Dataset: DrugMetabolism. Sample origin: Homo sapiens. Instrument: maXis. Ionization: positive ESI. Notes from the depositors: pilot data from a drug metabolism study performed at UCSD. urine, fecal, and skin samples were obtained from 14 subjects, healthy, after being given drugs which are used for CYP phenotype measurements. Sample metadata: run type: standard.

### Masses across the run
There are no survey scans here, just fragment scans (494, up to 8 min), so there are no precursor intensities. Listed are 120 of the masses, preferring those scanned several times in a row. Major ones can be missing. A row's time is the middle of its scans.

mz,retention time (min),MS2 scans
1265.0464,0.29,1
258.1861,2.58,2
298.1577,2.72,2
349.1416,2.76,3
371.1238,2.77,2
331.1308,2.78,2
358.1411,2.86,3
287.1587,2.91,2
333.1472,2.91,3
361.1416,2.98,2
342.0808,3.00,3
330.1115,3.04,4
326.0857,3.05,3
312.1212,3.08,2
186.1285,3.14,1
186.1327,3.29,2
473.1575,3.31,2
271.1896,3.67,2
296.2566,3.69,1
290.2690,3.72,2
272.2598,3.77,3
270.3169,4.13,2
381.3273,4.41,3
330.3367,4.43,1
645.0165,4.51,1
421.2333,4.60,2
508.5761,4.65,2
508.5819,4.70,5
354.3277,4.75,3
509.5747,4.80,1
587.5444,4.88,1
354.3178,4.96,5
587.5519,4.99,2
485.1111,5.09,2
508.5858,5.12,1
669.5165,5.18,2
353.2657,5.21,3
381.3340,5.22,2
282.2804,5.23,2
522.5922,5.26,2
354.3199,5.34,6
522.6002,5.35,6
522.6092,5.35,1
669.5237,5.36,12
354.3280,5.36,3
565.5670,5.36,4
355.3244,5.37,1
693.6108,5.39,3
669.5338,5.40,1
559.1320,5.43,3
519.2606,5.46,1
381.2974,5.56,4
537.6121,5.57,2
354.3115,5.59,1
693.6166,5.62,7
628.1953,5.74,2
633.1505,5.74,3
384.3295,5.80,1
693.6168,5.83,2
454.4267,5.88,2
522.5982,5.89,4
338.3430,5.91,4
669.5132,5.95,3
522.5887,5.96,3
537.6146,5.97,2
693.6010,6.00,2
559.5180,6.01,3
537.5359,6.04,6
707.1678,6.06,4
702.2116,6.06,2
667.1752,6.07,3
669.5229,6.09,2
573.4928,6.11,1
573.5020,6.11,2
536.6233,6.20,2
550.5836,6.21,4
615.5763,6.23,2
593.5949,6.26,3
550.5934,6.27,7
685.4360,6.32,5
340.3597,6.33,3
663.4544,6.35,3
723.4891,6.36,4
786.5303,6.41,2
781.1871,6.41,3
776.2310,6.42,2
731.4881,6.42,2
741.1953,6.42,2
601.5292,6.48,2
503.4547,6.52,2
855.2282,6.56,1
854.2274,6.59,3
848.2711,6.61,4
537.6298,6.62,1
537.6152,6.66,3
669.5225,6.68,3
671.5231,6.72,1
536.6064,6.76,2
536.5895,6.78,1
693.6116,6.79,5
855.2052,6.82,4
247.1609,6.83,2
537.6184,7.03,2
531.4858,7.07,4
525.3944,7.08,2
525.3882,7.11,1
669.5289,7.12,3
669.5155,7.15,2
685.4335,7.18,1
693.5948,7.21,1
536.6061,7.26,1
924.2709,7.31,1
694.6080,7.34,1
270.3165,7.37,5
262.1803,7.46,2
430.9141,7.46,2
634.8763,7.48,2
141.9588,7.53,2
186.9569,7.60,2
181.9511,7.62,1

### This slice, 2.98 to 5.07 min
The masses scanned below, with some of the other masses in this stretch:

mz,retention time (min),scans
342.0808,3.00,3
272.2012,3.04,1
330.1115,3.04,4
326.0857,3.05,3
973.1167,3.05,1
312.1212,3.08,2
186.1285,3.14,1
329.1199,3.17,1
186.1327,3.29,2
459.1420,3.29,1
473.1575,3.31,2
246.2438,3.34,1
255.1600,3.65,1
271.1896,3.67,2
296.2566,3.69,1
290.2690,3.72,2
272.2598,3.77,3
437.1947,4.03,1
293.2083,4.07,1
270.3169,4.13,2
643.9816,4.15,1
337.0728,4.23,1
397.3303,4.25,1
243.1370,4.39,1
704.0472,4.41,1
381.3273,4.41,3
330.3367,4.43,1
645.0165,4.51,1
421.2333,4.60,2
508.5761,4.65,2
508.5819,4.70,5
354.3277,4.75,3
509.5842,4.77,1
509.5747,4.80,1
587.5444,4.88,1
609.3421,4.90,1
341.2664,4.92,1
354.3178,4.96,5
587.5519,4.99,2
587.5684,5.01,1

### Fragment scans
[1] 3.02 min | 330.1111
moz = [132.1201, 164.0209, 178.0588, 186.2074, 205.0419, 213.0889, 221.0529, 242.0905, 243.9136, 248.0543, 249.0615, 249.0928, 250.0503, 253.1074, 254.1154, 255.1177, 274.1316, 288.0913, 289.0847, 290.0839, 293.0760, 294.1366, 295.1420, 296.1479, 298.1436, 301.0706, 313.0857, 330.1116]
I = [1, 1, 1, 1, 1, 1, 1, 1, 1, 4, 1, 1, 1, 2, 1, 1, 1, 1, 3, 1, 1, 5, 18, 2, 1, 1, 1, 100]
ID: Tentative composition C16H17ClN5O+.

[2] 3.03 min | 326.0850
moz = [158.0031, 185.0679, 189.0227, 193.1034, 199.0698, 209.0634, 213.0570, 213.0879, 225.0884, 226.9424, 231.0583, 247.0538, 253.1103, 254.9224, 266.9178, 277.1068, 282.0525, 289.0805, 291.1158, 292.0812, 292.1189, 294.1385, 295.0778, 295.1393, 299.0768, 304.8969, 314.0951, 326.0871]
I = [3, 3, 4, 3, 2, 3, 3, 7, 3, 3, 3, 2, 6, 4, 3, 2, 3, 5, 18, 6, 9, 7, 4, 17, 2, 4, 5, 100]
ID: Assigned ions: 253.1103 C16H14FN2+, 231.0583 C17H8F+. Likely Midazolam, Cc1ncc2n1-c1ccc(Cl)cc1C(c1ccccc1F)=NC2 (C18H13ClFN3, [M+H]+).

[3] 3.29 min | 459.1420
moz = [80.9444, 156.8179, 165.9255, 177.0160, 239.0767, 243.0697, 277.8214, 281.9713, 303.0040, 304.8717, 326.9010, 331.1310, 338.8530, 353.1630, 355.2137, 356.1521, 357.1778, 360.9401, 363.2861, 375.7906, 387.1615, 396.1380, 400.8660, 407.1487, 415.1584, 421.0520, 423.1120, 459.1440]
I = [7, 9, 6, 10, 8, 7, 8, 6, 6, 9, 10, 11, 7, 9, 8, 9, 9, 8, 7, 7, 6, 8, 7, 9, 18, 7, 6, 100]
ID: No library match. Ranked ion formulas (unconfirmed): C20H28KN4O4S+, score 0.54. If right, neutral C20H28N4O4S, [M+K]+.

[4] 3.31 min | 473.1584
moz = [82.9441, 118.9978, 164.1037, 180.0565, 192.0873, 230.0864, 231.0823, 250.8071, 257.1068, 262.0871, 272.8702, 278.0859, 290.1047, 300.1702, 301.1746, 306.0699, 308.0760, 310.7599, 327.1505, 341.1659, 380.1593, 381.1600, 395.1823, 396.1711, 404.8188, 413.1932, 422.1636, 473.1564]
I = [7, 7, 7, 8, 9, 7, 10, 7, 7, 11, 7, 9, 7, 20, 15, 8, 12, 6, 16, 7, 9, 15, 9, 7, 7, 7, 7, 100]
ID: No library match. No formula scored well.

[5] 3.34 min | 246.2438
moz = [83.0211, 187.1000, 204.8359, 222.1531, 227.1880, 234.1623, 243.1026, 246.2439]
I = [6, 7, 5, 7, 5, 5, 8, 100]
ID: Tentative composition C14H32NO2+. A better scan would help confirm this.

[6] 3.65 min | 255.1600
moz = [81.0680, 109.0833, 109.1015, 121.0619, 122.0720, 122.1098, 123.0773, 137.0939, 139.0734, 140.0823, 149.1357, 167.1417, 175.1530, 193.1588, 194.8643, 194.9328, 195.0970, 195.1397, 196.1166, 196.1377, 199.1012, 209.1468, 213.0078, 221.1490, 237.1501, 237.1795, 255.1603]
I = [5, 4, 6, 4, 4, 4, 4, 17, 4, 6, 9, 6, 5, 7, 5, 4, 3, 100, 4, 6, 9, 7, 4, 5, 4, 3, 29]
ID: The ion is C14H23O4+. A better scan would help confirm this.

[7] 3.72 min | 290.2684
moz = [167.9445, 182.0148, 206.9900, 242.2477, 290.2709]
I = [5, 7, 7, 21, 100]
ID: Tentative composition C16H36NO3+.

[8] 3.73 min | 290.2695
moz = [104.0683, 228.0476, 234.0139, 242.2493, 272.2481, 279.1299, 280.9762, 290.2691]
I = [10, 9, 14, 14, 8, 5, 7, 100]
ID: Tentative composition C16H36NO3+. A better scan would help confirm this.

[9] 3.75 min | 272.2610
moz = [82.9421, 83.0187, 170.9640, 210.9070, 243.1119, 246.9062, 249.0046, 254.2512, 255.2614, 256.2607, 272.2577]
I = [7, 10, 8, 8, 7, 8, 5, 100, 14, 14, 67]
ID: The ion is C16H34NO2+. A better scan would help confirm this.

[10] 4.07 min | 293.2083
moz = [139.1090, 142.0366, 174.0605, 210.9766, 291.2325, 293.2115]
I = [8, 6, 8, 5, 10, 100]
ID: Tentative composition C18H29O3+. A better scan would help confirm this.

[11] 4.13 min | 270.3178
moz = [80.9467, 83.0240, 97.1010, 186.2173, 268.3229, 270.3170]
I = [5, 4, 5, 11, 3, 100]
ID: Tentative composition C18H40N+. A better scan would help confirm this.

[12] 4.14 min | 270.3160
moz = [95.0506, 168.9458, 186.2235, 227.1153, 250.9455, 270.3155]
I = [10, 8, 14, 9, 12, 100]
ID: Tentative composition C18H40N+.

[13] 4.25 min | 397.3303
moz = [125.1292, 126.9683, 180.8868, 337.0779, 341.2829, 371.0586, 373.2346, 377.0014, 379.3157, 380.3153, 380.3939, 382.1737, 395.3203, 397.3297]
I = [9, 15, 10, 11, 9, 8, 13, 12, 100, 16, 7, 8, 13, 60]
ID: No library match. Ranked ion formulas (unconfirmed): C24H45O4+, score 0.60. If right, neutral C24H44O4, [M+H]+. Losses from the precursor: H2O to 379.3157.

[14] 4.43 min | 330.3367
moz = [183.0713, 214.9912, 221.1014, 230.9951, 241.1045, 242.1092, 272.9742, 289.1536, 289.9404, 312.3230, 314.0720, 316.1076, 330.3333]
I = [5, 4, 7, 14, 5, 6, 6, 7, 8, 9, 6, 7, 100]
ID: Tentative composition C20H44NO2+. A better scan would help confirm this.

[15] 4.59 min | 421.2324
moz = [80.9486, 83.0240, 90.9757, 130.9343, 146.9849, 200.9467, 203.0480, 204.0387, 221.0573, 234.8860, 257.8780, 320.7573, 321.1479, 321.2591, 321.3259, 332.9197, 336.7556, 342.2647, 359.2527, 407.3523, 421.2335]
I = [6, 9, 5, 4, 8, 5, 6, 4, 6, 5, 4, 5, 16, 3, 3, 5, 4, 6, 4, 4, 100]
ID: Tentative composition C18H39NaO7P+.

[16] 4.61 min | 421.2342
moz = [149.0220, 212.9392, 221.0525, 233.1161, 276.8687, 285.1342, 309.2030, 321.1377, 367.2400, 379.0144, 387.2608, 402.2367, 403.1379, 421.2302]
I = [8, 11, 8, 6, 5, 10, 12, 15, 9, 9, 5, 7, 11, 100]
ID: Tentative composition C18H39NaO7P+.

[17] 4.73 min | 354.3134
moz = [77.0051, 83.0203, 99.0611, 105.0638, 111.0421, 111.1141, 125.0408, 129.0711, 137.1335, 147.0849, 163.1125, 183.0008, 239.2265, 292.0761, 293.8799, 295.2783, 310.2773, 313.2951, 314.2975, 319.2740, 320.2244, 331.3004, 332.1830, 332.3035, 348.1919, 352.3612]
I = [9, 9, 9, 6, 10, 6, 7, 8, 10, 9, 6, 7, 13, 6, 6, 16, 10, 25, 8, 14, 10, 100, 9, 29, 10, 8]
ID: Tentative composition C23H41NNa+. This ion alone may not settle the call. Much of the strong signal is not assigned to this ion.

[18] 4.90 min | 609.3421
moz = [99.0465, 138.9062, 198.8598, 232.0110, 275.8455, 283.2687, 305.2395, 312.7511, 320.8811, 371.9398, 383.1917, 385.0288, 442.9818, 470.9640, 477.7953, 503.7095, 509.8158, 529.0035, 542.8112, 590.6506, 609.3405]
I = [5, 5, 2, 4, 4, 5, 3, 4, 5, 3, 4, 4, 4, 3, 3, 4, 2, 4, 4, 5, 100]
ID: The ion is C34H50NaO8+. This ion alone may not settle the call.

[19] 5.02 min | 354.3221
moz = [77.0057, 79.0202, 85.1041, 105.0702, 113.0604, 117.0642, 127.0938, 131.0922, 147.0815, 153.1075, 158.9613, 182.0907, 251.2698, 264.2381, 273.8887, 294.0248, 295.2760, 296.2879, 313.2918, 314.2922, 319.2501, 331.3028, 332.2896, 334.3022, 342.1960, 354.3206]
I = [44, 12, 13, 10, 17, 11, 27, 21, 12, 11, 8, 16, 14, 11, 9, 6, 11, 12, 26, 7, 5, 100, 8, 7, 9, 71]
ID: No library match. No formula scored well. Fragments with one fitting formula: 117.0642 C4H9N2O2+, 105.0702 C8H9+.

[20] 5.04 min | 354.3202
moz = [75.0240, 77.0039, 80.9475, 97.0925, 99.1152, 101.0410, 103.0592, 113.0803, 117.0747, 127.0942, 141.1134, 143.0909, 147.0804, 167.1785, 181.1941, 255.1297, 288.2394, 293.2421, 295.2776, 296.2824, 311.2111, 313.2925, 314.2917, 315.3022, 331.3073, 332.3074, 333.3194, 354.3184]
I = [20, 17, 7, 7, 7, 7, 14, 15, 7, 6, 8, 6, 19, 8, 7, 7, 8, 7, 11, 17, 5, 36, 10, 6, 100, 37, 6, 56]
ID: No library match. No formula scored well. Fragments with one fitting formula: 167.1785 C12H23+, 113.0803 C4H9N4+, 99.1152 C7H15+.

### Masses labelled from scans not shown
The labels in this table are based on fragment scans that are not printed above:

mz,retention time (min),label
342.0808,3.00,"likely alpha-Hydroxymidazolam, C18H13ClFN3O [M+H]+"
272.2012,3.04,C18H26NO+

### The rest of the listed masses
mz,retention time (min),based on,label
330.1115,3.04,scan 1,tentatively C16H17ClN5O+
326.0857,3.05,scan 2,"likely Midazolam, C18H13ClFN3 [M+H]+"
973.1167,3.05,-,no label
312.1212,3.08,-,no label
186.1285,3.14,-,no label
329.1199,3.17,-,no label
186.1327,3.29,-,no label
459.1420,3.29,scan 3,no label
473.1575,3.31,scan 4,no label
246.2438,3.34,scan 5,tentatively C14H32NO2+
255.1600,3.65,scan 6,probably C14H23O4+
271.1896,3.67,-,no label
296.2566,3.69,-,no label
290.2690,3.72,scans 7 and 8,tentatively C16H36NO3+
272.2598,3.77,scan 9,probably C16H34NO2+
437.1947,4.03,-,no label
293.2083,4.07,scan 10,tentatively C18H29O3+
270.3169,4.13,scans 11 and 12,tentatively C18H40N+
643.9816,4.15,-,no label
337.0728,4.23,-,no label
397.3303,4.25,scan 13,no label
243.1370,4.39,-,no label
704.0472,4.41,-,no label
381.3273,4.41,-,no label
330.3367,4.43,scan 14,tentatively C20H44NO2+
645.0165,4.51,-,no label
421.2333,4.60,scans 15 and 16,tentatively C18H39NaO7P+
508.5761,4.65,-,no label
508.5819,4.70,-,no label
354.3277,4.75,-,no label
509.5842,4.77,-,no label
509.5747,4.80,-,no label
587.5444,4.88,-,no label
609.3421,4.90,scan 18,probably C34H50NaO8+
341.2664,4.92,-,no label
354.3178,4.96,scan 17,tentatively C23H41NNa+ (the spectrum may be mixed)
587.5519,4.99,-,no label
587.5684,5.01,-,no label